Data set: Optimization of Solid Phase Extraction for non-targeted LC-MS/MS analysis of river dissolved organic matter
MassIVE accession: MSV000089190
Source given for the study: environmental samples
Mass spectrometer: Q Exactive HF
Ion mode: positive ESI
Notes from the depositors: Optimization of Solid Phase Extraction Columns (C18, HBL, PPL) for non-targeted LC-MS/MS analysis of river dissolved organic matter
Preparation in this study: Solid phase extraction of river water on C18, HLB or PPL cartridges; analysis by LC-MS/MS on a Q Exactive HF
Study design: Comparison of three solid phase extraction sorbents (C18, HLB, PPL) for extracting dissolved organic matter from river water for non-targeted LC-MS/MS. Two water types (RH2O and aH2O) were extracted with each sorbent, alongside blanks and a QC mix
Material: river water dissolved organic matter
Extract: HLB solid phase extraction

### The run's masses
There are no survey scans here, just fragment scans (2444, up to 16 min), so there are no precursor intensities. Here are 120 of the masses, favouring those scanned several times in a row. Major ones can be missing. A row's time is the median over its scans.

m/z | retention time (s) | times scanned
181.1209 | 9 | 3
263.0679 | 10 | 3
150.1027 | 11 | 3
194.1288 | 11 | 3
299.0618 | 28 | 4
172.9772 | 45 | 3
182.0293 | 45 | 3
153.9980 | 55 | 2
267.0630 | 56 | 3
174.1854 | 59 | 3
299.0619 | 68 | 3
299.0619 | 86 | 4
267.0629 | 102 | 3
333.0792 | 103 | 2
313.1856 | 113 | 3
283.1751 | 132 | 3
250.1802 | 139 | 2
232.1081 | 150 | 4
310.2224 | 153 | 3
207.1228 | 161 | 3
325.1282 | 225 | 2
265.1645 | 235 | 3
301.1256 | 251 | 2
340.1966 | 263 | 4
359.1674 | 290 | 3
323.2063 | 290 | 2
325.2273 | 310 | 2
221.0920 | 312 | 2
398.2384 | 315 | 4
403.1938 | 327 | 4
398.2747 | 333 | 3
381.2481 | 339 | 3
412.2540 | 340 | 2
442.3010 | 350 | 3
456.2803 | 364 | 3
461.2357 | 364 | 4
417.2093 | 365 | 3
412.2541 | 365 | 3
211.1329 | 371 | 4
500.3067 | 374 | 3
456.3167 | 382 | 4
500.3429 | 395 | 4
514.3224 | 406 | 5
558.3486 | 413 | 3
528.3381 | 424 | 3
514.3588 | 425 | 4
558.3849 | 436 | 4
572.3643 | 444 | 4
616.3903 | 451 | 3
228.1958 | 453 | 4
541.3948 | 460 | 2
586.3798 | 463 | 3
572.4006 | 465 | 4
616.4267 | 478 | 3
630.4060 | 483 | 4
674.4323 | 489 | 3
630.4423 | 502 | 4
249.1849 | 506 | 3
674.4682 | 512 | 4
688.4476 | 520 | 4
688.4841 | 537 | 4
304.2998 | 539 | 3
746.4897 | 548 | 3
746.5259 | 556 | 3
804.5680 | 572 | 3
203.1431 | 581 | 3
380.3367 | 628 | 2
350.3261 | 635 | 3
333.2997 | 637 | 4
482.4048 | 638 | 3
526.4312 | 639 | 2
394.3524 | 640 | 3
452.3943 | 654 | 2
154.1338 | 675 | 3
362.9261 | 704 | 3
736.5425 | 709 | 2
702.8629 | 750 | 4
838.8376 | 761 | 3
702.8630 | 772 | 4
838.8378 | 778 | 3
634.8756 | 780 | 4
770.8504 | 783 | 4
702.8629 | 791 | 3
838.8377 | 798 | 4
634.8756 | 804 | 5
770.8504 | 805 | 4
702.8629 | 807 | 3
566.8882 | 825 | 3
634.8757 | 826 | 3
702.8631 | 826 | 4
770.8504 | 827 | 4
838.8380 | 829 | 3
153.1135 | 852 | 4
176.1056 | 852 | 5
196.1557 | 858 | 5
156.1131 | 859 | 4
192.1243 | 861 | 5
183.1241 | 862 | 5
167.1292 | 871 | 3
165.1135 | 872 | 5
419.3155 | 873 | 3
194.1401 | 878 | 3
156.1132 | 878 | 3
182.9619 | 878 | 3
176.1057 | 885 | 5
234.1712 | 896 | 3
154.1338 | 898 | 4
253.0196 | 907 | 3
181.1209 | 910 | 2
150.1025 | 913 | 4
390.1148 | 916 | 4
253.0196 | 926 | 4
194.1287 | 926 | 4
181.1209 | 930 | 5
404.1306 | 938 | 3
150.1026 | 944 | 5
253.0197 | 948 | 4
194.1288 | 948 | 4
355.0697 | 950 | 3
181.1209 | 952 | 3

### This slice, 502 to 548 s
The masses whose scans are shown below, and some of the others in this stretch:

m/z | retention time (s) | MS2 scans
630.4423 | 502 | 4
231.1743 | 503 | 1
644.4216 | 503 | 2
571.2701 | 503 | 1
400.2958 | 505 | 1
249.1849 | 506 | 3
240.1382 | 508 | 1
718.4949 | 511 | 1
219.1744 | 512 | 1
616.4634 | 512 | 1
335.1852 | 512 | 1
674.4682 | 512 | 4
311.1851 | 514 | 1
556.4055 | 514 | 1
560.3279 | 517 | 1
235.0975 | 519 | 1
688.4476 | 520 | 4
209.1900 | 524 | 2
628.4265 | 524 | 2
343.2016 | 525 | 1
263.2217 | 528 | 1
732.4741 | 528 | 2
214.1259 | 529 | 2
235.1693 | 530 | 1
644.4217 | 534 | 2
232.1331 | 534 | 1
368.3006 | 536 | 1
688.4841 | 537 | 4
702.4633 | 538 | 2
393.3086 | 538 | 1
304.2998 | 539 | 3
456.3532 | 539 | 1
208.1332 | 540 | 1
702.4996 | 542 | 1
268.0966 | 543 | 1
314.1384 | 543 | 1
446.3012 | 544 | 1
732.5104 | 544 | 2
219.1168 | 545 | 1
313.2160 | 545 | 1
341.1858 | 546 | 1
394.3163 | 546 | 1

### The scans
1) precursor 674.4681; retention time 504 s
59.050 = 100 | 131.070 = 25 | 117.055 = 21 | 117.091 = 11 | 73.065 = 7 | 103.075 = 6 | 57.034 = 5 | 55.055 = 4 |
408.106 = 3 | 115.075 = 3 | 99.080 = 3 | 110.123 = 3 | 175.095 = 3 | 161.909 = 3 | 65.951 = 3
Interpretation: Best ion formula, uncertain: C32H68NO13+. (p = 0.67).
Possible structures for C32H64O13 [M+NH4]+ (probability): CC(O)COC(C)COC(C)COC(C)COC(C)COC(C)COC(C)COC(C)COC(C)COC(C)COCC(=O)O (in silico) (0.13); none of these (0.87)
Annotated peaks: 57.034 C3H5O+; 59.050 C3H7O+; 73.065 C4H9O+; 103.075 C5H11O2+; 117.055 C5H9O3+; 117.091 C6H13O2+; 131.070 C6H11O3+

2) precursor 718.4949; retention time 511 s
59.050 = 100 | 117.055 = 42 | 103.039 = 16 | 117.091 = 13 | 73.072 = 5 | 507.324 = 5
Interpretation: Best ion formula, uncertain: C34H72NO14+. (p = 0.57).
Annotated peaks: 59.050 C3H7O+; 103.039 C4H7O3+; 117.055 C5H9O3+; 117.091 C6H13O2+

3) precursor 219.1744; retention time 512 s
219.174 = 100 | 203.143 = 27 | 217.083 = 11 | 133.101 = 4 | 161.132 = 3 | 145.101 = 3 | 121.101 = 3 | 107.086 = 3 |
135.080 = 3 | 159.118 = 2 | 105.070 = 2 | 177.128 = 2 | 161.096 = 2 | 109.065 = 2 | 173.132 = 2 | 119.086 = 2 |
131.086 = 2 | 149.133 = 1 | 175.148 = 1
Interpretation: Composition C15H23O+; not identified further. (p = 1.00).
Annotated peaks: 105.070 C8H9+; 107.086 C8H11+; 109.065 C7H9O+; 119.086 C9H11+; 121.101 C9H13+; 131.086 C10H11+; 133.101 C10H13+; 135.080 C9H11O+; 145.101 C11H13+; 149.133 C11H17+; 159.118 C12H15+; 161.096 C11H13O+; 161.132 C12H17+; 173.132 C13H17+; 175.148 C13H19+; 177.128 C12H17O+; 203.143 C14H19O+; 219.174 precursor

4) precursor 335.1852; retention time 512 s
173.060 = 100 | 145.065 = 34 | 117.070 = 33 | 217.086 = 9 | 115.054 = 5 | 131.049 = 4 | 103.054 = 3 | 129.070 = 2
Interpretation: Likely formula C19H26O5 ([M+H]+, ion C19H27O5+). (p = 0.95).
Annotated peaks: 115.054 C9H7+; 117.070 C9H9+; 145.065 C10H9O+; 173.060 C11H9O2+; 217.086 C13H13O3+

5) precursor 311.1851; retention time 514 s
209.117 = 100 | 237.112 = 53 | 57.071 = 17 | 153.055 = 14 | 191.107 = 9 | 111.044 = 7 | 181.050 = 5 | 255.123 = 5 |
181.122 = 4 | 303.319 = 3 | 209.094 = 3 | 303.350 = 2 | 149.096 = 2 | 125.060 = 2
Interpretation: Likely formula C17H26O5 ([M+H]+, ion C17H27O5+). (p = 0.88).
Annotated peaks: 57.071 C4H9+; 111.044 C6H7O2+; 153.055 C8H9O3+; 181.050 C9H9O4+; 181.122 C11H17O2+; 191.107 C12H15O2+; 209.117 C12H17O3+; 237.112 C13H17O4+; 255.123 C13H19O5+

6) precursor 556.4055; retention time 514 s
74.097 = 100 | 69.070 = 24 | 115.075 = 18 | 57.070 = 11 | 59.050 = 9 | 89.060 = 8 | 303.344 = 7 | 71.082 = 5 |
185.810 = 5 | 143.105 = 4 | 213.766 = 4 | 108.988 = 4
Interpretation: Best ion formula, uncertain: C27H58NO10+. The call may need more than this one scan. (p = 0.77).
Annotated peaks: 57.070 C4H9+; 59.050 C3H7O+; 69.070 C5H9+; 89.060 C4H9O2+; 115.075 C6H11O2+

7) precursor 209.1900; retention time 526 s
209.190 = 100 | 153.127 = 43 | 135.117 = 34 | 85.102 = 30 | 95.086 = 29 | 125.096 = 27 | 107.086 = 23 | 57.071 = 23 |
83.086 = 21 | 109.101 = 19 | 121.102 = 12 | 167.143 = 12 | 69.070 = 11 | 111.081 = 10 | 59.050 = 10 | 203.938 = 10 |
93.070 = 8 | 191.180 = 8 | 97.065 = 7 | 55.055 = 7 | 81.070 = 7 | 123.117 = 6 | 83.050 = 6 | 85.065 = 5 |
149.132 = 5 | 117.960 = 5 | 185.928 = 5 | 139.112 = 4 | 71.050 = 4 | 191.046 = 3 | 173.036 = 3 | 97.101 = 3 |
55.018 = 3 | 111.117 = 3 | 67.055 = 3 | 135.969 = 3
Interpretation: Composition C14H25O+; not identified further. (p = 1.00).
Annotated peaks: 55.018 C3H3O+; 55.055 C4H7+; 57.071 C4H9+; 59.050 C3H7O+; 67.055 C5H7+; 69.070 C5H9+; 71.050 C4H7O+; 81.070 C6H9+; 83.050 C5H7O+; 83.086 C6H11+; 85.065 C5H9O+; 85.102 C6H13+; 93.070 C7H9+; 95.086 C7H11+; 97.065 C6H9O+; 97.101 C7H13+; 107.086 C8H11+; 109.101 C8H13+; 111.081 C7H11O+; 111.117 C8H15+; 121.102 C9H13+; 123.117 C9H15+; 125.096 C8H13O+; 135.117 C10H15+; 139.112 C9H15O+; 149.132 C11H17+; 153.127 C10H17O+; 167.143 C11H19O+; 191.180 C14H23+; 209.190 precursor

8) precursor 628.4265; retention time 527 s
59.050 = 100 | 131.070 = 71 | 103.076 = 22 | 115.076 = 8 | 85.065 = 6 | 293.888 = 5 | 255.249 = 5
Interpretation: Likely formula C30H58O12 ([M+NH4]+, ion C30H62NO12+). (p = 0.97).
Annotated peaks: 59.050 C3H7O+; 85.065 C5H9O+; 103.076 C5H11O2+; 115.076 C6H11O2+; 131.070 C6H11O3+

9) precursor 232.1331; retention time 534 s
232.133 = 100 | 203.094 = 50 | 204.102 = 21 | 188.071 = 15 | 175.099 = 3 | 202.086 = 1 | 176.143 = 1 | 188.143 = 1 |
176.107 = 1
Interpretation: Putatively 7-Diethylamino-4-methylcoumarin (C14H17NO2, [M+H]+): CCN(CC)c1ccc2c(C)cc(=O)oc2c1.
Annotated peaks: 176.107 C11H14NO+; 176.143 C12H18N+; 188.071 C11H10NO2+; 188.143 C13H18N+; 202.086 C12H12NO2+; 203.094 C12H13NO2+•; 204.102 C12H14NO2+; 232.133 precursor

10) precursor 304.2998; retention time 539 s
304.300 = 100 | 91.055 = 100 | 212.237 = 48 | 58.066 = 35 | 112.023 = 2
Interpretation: Benzododecinium, CCCCCCCCCCCC[N+](C)(C)Cc1ccccc1 or a close isomer (C21H38N, [M]+). (p = 0.97).
Annotated peaks: 58.066 C3H8N+; 91.055 C7H7+; 212.237 C14H30N+; 304.300 precursor

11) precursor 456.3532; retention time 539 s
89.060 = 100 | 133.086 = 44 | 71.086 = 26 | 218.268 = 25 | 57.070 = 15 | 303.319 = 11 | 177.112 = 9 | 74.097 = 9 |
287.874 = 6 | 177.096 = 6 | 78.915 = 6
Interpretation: [M+NH4]+ of C22H46O8; a weak lead is CCCCCCCCOCCOCCOCCOCCOCCOCCOCCO or something close to it. (p = 0.50).
Possible structures for C22H46O8 [M+NH4]+ (probability): CCCCCCCCOCCOCCOCCOCCOCCOCCOCCO (0.40); CCCCC(CC)COCCOCCOCCOCCOCCOCCOCCO (0.04); none of these (0.56)
Annotated peaks: 57.070 C4H9+; 71.086 C5H11+; 89.060 C4H9O2+; 133.086 C6H13O3+; 177.112 C8H17O4+

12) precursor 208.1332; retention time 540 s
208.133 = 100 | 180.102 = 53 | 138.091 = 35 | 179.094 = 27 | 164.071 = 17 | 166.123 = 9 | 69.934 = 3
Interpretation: Composition C12H18NO2+; not identified further. (p = 1.00). Likely class: Organooxygen compounds.
Annotated peaks: 138.091 C8H12NO+; 164.071 C9H10NO2+; 166.123 C10H16NO+; 179.094 C10H13NO2+•; 180.102 C10H14NO2+; 208.133 precursor

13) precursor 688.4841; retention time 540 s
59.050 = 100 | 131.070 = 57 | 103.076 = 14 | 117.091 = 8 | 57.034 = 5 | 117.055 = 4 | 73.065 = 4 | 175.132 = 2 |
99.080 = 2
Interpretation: Likely formula C33H66O13 ([M+NH4]+, ion C33H70NO13+). (p = 0.95). Likely class: Organooxygen compounds.
Possible structures for C33H66O13 [M+NH4]+ (probability): CC(O)COC(C)COC(C)COC(C)COC(C)COC(C)COC(C)COC(C)COC(C)COC(C)COC(C)C(=O)O (in silico) (0.10); CC(O)COC(C)COC(C)COC(C)COC(C)COC(C)COC(C)COC(C)COC(C)COC(C)COCCC(=O)O (0.08); none of these (0.82)
Annotated peaks: 57.034 C3H5O+; 59.050 C3H7O+; 73.065 C4H9O+; 103.076 C5H11O2+; 117.055 C5H9O3+; 117.091 C6H13O2+; 131.070 C6H11O3+

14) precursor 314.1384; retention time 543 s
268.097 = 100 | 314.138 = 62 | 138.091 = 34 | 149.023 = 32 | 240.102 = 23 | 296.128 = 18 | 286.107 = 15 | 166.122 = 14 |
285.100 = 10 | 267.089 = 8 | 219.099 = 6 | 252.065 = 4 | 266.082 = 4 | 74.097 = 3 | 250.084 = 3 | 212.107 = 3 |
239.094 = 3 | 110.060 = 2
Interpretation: Level 3: C18H19NO4 | [M+H]+ | 2-[4-(Diethylamino)-2-hydroxybenzoyl]benzoic acid or isomer | CCN(CC)c1ccc(C(=O)c2ccccc2C(=O)O)c(O)c1.
Annotated peaks: 110.060 C6H8NO+; 138.091 C8H12NO+; 149.023 C8H5O3+; 166.122 C10H16NO+; 240.102 C15H14NO2+; 252.065 C15H10NO3+; 266.082 C16H12NO3+; 268.097 C16H14NO3+; 285.100 C16H15NO4+•; 296.128 C18H18NO3+; 314.138 precursor

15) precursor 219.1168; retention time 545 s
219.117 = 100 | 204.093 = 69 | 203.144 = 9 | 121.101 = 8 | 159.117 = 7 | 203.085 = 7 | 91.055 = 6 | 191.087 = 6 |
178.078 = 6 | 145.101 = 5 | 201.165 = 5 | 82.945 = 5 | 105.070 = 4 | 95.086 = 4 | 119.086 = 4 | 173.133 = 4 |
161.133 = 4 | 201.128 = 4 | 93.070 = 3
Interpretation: Composition C17H15+; not identified further. (p = 0.98).
Annotated peaks: 91.055 C7H7+; 93.070 C7H9+; 105.070 C8H9+; 119.086 C9H11+; 191.087 C15H11+; 203.085 C16H11+; 204.093 C16H12+•; 219.117 precursor

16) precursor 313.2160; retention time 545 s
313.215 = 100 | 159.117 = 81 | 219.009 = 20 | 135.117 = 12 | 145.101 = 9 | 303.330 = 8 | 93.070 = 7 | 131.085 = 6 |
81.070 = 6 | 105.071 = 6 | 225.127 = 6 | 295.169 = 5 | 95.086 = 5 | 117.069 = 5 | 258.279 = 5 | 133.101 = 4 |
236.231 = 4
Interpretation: Composition C21H29O2+; not identified further. (p = 1.00).
Annotated peaks: 81.070 C6H9+; 93.070 C7H9+; 95.086 C7H11+; 105.071 C8H9+; 117.069 C9H9+; 131.085 C10H11+; 133.101 C10H13+; 135.117 C10H15+; 145.101 C11H13+; 159.117 C12H15+; 313.215 precursor

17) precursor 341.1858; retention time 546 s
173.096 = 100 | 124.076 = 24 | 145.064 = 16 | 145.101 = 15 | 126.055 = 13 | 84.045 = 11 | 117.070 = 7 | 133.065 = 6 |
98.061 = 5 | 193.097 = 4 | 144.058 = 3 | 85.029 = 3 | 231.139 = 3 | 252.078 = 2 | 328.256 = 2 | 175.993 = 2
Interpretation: Composition C20H25N2O3+; not identified further. (p = 1.00).
Annotated peaks: 84.045 C4H6NO+; 98.061 C5H8NO+; 117.070 C9H9+; 124.076 C7H10NO+; 126.055 C6H8NO2+; 133.065 C9H9O+; 145.064 C10H9O+; 145.101 C11H13+; 173.096 C12H13O+

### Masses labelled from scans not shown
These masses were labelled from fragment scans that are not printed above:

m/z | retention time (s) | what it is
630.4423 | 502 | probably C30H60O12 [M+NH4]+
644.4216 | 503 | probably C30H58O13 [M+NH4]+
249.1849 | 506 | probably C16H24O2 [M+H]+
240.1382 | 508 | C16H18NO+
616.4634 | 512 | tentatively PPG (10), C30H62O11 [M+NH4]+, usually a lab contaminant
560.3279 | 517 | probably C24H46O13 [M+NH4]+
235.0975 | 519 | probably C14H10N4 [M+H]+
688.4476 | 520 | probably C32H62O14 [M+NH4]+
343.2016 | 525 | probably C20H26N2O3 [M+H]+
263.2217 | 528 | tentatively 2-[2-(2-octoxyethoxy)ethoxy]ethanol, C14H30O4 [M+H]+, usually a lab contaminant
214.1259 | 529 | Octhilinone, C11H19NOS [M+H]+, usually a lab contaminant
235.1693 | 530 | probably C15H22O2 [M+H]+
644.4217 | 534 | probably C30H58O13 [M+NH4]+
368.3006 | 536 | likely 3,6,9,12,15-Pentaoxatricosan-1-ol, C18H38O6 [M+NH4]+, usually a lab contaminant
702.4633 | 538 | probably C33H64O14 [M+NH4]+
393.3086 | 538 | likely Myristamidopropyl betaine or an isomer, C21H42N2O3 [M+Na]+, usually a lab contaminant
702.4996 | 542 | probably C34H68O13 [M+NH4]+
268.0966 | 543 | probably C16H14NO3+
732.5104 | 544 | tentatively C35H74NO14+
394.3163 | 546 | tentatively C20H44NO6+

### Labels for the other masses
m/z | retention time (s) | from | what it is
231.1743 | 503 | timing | probably [M+H-H2O]+ of the molecule that gives 249.1849 (C16H24O2)
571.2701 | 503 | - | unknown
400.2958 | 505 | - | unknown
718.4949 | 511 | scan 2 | tentatively C34H72NO14+
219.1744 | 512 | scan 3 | C15H23O+
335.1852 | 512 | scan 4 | probably C19H26O5 [M+H]+
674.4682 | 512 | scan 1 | tentatively C32H68NO13+
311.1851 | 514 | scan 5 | probably C17H26O5 [M+H]+
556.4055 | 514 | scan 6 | tentatively C27H58NO10+
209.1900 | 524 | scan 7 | C14H25O+
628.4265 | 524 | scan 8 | probably C30H58O12 [M+NH4]+
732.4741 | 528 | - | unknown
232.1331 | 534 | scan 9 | putatively 7-Diethylamino-4-methylcoumarin, C14H17NO2 [M+H]+, usually a lab contaminant
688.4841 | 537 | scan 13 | probably C33H66O13 [M+NH4]+
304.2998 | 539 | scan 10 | Benzododecinium or an isomer, C21H38N [M]+, usually a lab contaminant
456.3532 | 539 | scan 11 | tentatively CCCCCCCCOCCOCCOCCOCCOCCOCCOCCO or an isomer, C22H46O8 [M+NH4]+, usually a lab contaminant
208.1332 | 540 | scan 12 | C12H18NO2+
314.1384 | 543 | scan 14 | tentatively 2-[4-(Diethylamino)-2-hydroxybenzoyl]benzoic acid or an isomer, C18H19NO4 [M+H]+, usually a lab contaminant
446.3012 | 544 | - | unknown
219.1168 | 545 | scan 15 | C17H15+
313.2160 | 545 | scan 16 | C21H29O2+
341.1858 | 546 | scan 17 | C20H25N2O3+

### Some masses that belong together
- At 506 s, 2 masses probably come from one molecule, C16H24O2: 249.1849 [M+H]+ and 231.1743 [M+H-H2O]+.